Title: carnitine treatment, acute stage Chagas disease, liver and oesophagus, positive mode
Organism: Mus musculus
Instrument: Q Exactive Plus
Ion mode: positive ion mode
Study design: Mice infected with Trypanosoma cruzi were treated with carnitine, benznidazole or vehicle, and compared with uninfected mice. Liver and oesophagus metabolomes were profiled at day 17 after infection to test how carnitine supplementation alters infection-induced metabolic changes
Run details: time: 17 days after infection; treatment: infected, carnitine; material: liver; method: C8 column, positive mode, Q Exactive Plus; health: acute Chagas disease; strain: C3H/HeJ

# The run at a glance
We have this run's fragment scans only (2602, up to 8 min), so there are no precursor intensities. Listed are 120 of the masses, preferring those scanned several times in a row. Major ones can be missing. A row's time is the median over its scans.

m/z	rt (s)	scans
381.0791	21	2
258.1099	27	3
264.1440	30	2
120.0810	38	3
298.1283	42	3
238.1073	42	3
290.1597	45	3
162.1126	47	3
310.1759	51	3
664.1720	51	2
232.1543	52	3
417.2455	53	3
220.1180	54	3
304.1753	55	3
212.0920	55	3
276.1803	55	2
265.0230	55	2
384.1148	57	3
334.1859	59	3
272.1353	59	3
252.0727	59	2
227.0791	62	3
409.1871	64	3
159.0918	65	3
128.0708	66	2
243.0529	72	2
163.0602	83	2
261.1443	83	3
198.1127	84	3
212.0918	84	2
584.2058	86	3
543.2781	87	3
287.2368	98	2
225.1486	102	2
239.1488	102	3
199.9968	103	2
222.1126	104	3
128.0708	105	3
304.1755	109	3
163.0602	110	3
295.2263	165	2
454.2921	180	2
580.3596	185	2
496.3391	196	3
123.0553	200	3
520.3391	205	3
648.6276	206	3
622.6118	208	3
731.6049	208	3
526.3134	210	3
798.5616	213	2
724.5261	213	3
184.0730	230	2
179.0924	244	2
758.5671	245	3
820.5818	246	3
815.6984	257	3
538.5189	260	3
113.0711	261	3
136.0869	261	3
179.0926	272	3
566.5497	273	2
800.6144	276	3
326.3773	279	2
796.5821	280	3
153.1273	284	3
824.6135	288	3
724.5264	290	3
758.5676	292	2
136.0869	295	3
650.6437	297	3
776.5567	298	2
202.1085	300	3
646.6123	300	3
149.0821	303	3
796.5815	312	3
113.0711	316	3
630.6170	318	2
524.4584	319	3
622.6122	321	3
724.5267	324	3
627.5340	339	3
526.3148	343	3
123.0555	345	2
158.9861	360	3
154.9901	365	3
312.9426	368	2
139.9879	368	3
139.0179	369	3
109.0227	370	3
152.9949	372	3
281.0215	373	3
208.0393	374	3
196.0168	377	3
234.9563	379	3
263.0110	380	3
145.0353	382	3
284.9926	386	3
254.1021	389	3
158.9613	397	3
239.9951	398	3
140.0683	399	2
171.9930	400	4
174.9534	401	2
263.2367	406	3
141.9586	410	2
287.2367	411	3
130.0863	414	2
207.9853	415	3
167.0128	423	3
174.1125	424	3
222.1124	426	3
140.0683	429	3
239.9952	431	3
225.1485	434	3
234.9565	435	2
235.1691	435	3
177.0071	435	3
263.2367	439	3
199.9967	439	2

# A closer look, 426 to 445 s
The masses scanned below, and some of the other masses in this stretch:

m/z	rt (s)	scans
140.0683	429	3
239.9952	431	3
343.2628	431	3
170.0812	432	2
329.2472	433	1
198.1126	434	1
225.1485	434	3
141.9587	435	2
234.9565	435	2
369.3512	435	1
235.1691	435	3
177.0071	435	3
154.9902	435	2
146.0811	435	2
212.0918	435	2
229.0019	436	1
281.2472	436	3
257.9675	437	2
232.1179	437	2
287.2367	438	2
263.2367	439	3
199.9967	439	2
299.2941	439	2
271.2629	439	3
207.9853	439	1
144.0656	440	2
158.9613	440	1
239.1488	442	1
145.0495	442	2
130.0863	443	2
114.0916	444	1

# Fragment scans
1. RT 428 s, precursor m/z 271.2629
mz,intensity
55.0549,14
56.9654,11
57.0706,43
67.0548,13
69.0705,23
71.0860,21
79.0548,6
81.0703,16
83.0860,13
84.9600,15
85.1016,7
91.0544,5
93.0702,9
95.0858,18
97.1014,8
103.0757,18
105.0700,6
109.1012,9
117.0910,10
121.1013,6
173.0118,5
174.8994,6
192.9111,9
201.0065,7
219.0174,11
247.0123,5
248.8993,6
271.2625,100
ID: Likely formula C17H34O2 ([M+H]+, ion C17H35O2+).
Peaks:
  271.2625: C17H35O2+ precursor
  121.1013: C9H13+
  117.0910: C6H13O2+
  109.1012: C8H13+
  103.0757: C5H11O2+
  97.1014: C7H13+
  95.0858: C7H11+
  93.0702: C7H9+
  85.1016: C6H13+
  83.0860: C6H11+
  81.0703: C6H9+
  79.0548: C6H7+
  71.0860: C5H11+
  69.0705: C5H9+
  67.0548: C5H7+
  57.0706: C4H9+
  55.0549: C4H7+
Candidates for C17H34O2 [M+H]+, with the chance of each:
  Methyl hexadecanoate, CCCCCCCCCCCCCCCC(=O)OC (17%)
  FA 17:0, CCCCCCCCCCCCCCCCC(=O)O (3%)
  other (80%)

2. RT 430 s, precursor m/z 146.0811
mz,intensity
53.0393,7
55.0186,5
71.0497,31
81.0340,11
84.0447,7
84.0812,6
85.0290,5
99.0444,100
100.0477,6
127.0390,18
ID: Ion formula C6H12NO3+; adduct and structure open.
Peaks:
  99.0444: C5H7O2+ loss of CH5NO
  85.0290: C4H5O2+ loss of C2H7NO
  84.0812: C5H10N+ loss of CH2O3
  84.0447: C4H6NO+ loss of C2H6O2
  81.0340: C5H5O+
  71.0497: C4H7O+ loss of C2H5NO2
  55.0186: C3H3O+ loss of C3H9NO2
  53.0393: C4H5+ loss of C2H7NO3

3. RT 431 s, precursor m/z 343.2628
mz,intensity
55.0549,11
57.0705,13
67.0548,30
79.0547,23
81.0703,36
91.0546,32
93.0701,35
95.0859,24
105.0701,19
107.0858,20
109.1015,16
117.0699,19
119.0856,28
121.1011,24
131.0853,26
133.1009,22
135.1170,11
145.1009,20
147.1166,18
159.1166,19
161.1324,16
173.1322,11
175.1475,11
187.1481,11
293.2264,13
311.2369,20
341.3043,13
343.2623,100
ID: Ion formula C23H35O2+; adduct and structure open.
Peaks:
  343.2623: C23H35O2+ precursor
  311.2369: C22H31O+ loss of CH4O
  293.2264: C22H29+
  187.1481: C14H19+
  175.1475: C13H19+
  173.1322: C13H17+
  161.1324: C12H17+
  159.1166: C12H15+
  147.1166: C11H15+
  145.1009: C11H13+
  135.1170: C10H15+
  133.1009: C10H13+
  131.0853: C10H11+
  121.1011: C9H13+
  119.0856: C9H11+
  117.0699: C9H9+
  109.1015: C8H13+
  107.0858: C8H11+
  105.0701: C8H9+
  95.0859: C7H11+
  93.0701: C7H9+
  91.0546: C7H7+
  81.0703: C6H9+
  79.0547: C6H7+
  67.0548: C5H7+
  57.0705: C4H9+
  55.0549: C4H7+

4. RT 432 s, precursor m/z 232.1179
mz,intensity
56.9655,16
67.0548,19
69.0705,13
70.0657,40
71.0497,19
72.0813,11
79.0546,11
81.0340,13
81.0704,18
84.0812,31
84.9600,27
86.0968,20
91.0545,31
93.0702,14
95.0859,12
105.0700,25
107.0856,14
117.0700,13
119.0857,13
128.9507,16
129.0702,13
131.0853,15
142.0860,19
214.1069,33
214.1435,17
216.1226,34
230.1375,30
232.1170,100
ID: Ion formula probably C10H18NO5+. This ion alone may not settle the call.
Peaks:
  232.1170: C10H18NO5+ precursor
  214.1069: C10H16NO4+ loss of H2O
  142.0860: C7H12NO2+ loss of C3H6O3
  119.0857: C9H11+
  117.0700: C9H9+
  107.0856: C8H11+
  105.0700: C8H9+
  95.0859: C7H11+
  93.0702: C7H9+
  91.0545: C7H7+
  86.0968: C5H12N+
  84.0812: C5H10N+
  81.0704: C6H9+
  81.0340: C5H5O+
  79.0546: C6H7+
  72.0813: C4H10N+
  71.0497: C4H7O+
  70.0657: C4H8N+
  69.0705: C5H9+
  67.0548: C5H7+

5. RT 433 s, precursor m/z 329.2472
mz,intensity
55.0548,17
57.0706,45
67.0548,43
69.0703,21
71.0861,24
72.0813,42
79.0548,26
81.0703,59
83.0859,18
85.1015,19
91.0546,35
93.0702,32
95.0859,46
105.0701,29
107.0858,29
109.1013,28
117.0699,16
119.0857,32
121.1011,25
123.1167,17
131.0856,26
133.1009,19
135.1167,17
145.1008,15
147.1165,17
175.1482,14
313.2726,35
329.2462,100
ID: Ion formula C22H33O2+; adduct and structure open.
Peaks:
  329.2462: C22H33O2+ precursor
  175.1482: C13H19+
  147.1165: C11H15+
  145.1008: C11H13+
  135.1167: C10H15+
  133.1009: C10H13+
  131.0856: C10H11+
  123.1167: C9H15+
  121.1011: C9H13+
  119.0857: C9H11+
  117.0699: C9H9+
  109.1013: C8H13+
  107.0858: C8H11+
  105.0701: C8H9+
  95.0859: C7H11+
  93.0702: C7H9+
  91.0546: C7H7+
  85.1015: C6H13+
  83.0859: C6H11+
  81.0703: C6H9+
  79.0548: C6H7+
  71.0861: C5H11+
  69.0703: C5H9+
  67.0548: C5H7+
  57.0706: C4H9+
  55.0548: C4H7+

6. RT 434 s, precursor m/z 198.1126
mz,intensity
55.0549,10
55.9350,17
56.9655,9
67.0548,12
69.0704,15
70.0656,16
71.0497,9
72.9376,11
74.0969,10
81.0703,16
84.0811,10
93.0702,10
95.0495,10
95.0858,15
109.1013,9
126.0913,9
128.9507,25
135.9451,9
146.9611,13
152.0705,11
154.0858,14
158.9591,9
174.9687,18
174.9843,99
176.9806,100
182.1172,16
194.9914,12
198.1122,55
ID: Ion formula probably C10H16NO3+. This ion alone may not settle the call. Much of the strong signal is not assigned to this ion.

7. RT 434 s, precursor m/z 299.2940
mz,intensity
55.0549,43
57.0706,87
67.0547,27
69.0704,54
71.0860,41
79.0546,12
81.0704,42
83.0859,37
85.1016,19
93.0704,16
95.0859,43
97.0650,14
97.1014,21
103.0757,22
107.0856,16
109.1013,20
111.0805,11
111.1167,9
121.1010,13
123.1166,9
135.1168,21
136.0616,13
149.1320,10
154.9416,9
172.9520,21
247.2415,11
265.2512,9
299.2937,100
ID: Likely formula C19H38O2 ([M+H]+, ion C19H39O2+). Class: Fatty Acyls.
Peaks:
  299.2937: C19H39O2+ precursor
  247.2415: C18H31+
  149.1320: C11H17+
  135.1168: C10H15+
  123.1166: C9H15+
  121.1010: C9H13+
  111.1167: C8H15+
  111.0805: C7H11O+
  109.1013: C8H13+
  107.0856: C8H11+
  103.0757: C5H11O2+
  97.1014: C7H13+
  97.0650: C6H9O+
  95.0859: C7H11+
  93.0704: C7H9+
  85.1016: C6H13+
  83.0859: C6H11+
  81.0704: C6H9+
  79.0546: C6H7+
  71.0860: C5H11+
  69.0704: C5H9+
  67.0547: C5H7+
  57.0706: C4H9+
  55.0549: C4H7+

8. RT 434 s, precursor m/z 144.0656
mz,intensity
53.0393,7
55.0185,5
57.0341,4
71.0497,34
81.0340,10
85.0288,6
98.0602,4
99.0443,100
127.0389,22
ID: Ion formula C6H10NO3+; adduct and structure open.
Peaks:
  127.0389: C6H7O3+ loss of NH3
  99.0443: C5H7O2+ loss of CH3NO
  85.0288: C4H5O2+ loss of C2H5NO
  81.0340: C5H5O+ loss of CH5NO2
  71.0497: C4H7O+ loss of C2H3NO2
  57.0341: C3H5O+ loss of C3H5NO2
  55.0185: C3H3O+ loss of C3H7NO2
  53.0393: C4H5+ loss of C2H5NO3
Candidates for C6H6O3 [M+NH4]+, with the chance of each:
  3-hydroxy-5-methylfuran-2-carbaldehyde, Cc1cc(O)c(C=O)o1 (8%)
  2-methyl-5-methylenefuran-3,4-dione, C=C1OC(C)C(=O)C1=O (7%)
  other (85%)

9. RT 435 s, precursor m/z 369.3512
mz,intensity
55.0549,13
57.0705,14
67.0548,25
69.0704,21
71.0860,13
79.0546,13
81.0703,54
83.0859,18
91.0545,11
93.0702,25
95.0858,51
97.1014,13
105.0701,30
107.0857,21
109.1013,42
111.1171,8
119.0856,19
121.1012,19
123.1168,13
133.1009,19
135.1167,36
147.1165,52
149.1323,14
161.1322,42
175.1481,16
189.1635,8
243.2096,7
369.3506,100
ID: Ion formula C27H45+; adduct and structure open. Class: Steroids and steroid derivatives.
Peaks:
  369.3506: C27H45+ precursor
  189.1635: C14H21+
  175.1481: C13H19+
  161.1322: C12H17+
  149.1323: C11H17+
  147.1165: C11H15+
  135.1167: C10H15+
  133.1009: C10H13+
  123.1168: C9H15+
  121.1012: C9H13+
  119.0856: C9H11+
  111.1171: C8H15+
  109.1013: C8H13+
  107.0857: C8H11+
  105.0701: C8H9+
  97.1014: C7H13+
  95.0858: C7H11+
  93.0702: C7H9+
  91.0545: C7H7+
  83.0859: C6H11+
  81.0703: C6H9+
  79.0546: C6H7+
  71.0860: C5H11+
  69.0704: C5H9+
  67.0548: C5H7+
  57.0705: C4H9+
  55.0549: C4H7+

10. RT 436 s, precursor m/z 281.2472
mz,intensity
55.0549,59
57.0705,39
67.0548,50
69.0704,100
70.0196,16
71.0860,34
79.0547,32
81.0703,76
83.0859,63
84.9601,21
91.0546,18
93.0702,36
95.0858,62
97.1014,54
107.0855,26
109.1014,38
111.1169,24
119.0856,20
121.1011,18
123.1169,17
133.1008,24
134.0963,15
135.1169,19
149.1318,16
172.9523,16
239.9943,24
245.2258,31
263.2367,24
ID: Ion formula C18H33O2+; adduct and structure open. Class: Fatty Acyls.
Peaks:
  263.2367: C18H31O+ loss of H2O
  245.2258: C18H29+ loss of 2 H2O
  149.1318: C11H17+
  135.1169: C10H15+
  133.1008: C10H13+
  123.1169: C9H15+
  121.1011: C9H13+
  119.0856: C9H11+
  111.1169: C8H15+
  109.1014: C8H13+
  107.0855: C8H11+
  97.1014: C7H13+
  95.0858: C7H11+
  93.0702: C7H9+
  91.0546: C7H7+
  83.0859: C6H11+
  81.0703: C6H9+
  79.0547: C6H7+
  71.0860: C5H11+
  69.0704: C5H9+
  67.0548: C5H7+
  57.0705: C4H9+
  55.0549: C4H7+

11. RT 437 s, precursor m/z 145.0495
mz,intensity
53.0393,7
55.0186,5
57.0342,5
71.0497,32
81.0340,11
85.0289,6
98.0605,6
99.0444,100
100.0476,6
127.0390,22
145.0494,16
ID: Ion formula C6H9O4+; adduct and structure open.
Peaks:
  145.0494: C6H9O4+ precursor
  127.0390: C6H7O3+ loss of H2O
  99.0444: C5H7O2+ loss of CH2O2
  85.0289: C4H5O2+ loss of C2H4O2
  81.0340: C5H5O+ loss of CH2O2 + H2O
  71.0497: C4H7O+ loss of C2H2O3
  57.0342: C3H5O+ loss of C3H4O3
  55.0186: C3H3O+ loss of C3H6O3
  53.0393: C4H5+ loss of C2H4O4

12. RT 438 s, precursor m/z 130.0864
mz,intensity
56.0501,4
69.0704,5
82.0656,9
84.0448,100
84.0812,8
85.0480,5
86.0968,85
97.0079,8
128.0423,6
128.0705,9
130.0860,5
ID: Ion formula C6H12NO2+; adduct and structure open.
Peaks:
  130.0860: C6H12NO2+ precursor
  86.0968: C5H12N+ loss of CO2
  84.0812: C5H10N+ loss of CH2O2
  84.0448: C4H6NO+ loss of C2H6O
  82.0656: C5H8N+ loss of CH4O2
  69.0704: C5H9+ loss of CH3NO2
  56.0501: C3H6N+ loss of C3H6O2

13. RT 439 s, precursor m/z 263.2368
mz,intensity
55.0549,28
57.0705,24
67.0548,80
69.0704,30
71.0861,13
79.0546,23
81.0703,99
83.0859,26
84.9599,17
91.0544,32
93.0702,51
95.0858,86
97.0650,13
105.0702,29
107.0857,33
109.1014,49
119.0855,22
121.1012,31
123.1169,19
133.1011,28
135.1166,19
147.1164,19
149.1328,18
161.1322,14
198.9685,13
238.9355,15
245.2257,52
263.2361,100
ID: Ion formula C18H31O+; adduct and structure open.
Peaks:
  263.2361: C18H31O+ precursor
  245.2257: C18H29+ loss of H2O
  161.1322: C12H17+
  149.1328: C11H17+
  147.1164: C11H15+
  135.1166: C10H15+
  133.1011: C10H13+
  123.1169: C9H15+
  121.1012: C9H13+
  119.0855: C9H11+
  109.1014: C8H13+
  107.0857: C8H11+
  105.0702: C8H9+
  97.0650: C6H9O+
  95.0858: C7H11+
  93.0702: C7H9+
  91.0544: C7H7+
  83.0859: C6H11+
  81.0703: C6H9+
  79.0546: C6H7+
  71.0861: C5H11+
  69.0704: C5H9+
  67.0548: C5H7+
  57.0705: C4H9+
  55.0549: C4H7+

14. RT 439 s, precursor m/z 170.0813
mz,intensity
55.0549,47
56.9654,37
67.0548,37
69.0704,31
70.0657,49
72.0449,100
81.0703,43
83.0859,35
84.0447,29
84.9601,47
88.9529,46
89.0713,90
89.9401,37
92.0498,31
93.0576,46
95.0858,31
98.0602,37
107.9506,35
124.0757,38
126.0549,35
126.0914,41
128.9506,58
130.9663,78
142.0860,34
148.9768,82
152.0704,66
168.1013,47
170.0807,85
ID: Ion formula C8H12NO3+; adduct and structure open.
Peaks:
  170.0807: C8H12NO3+ precursor
  152.0704: C8H10NO2+ loss of H2O
  142.0860: C7H12NO2+ loss of CO
  126.0914: C7H12NO+ loss of CO2
  126.0549: C6H8NO2+ loss of C2H4O
  124.0757: C7H10NO+ loss of CH2O2
  98.0602: C5H8NO+ loss of C3H4O2
  95.0858: C7H11+ loss of CHNO3
  93.0576: C6H7N+•
  92.0498: C6H6N+ loss of C2H6O3
  84.0447: C4H6NO+ loss of C4H6O2
  83.0859: C6H11+ loss of C2HNO3
  81.0703: C6H9+ loss of C2H3NO3
  72.0449: C3H6NO+ loss of C5H6O2
  70.0657: C4H8N+
  69.0704: C5H9+
  67.0548: C5H7+
  55.0549: C4H7+

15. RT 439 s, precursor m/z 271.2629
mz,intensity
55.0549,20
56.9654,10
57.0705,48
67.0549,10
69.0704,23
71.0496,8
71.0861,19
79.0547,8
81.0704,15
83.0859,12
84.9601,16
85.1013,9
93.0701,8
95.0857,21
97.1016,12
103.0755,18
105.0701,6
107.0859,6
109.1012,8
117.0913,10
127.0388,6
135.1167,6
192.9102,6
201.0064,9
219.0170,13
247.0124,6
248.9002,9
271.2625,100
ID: Likely formula C17H34O2 ([M+H]+, ion C17H35O2+). Class: Fatty Acyls.
Peaks:
  271.2625: C17H35O2+ precursor
  135.1167: C10H15+
  117.0913: C6H13O2+
  109.1012: C8H13+
  107.0859: C8H11+
  103.0755: C5H11O2+
  97.1016: C7H13+
  95.0857: C7H11+
  93.0701: C7H9+
  85.1013: C6H13+
  83.0859: C6H11+
  81.0704: C6H9+
  79.0547: C6H7+
  71.0861: C5H11+
  71.0496: C4H7O+
  69.0704: C5H9+
  67.0549: C5H7+
  57.0705: C4H9+
  55.0549: C4H7+

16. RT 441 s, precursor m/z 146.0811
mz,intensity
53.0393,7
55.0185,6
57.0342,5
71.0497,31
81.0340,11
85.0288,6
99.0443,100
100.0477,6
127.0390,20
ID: Ion formula C6H12NO3+; adduct and structure open.
Peaks:
  99.0443: C5H7O2+ loss of CH5NO
  85.0288: C4H5O2+ loss of C2H7NO
  81.0340: C5H5O+
  71.0497: C4H7O+ loss of C2H5NO2
  57.0342: C3H5O+ loss of C3H7NO2
  55.0185: C3H3O+ loss of C3H9NO2
  53.0393: C4H5+ loss of C2H7NO3

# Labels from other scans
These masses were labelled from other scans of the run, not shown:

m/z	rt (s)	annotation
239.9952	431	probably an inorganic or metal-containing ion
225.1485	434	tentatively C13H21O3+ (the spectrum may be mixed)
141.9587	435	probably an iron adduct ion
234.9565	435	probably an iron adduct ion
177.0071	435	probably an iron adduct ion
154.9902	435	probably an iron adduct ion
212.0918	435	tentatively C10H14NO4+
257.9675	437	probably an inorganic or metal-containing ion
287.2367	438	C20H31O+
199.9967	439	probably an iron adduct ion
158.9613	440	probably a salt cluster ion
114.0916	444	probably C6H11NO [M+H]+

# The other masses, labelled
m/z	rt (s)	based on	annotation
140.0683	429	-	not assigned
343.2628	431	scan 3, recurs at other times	C23H35O2+ (perhaps background, or a peak's tail)
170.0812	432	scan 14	C8H12NO3+
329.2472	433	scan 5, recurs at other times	C22H33O2+ (perhaps background, or a peak's tail)
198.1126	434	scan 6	tentatively C10H16NO3+ (the spectrum may be mixed)
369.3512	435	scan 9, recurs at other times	C27H45+ (perhaps background, or a peak's tail)
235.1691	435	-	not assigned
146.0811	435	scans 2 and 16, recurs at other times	C6H12NO3+ (perhaps background, or a peak's tail)
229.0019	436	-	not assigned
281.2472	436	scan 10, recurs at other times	C18H33O2+ (perhaps background, or a peak's tail)
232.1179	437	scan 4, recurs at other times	tentatively C10H18NO5+ (perhaps background, or a peak's tail)
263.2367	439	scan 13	C18H31O+
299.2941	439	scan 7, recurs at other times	probably C19H38O2 [M+H]+ (perhaps background, or a peak's tail)
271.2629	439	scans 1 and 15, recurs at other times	probably C17H34O2 [M+H]+ (perhaps background, or a peak's tail)
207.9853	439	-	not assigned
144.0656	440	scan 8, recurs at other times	C6H10NO3+ (perhaps background, or a peak's tail)
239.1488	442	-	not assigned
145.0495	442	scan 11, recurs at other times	C6H9O4+ (perhaps background, or a peak's tail)
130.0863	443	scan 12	C6H12NO2+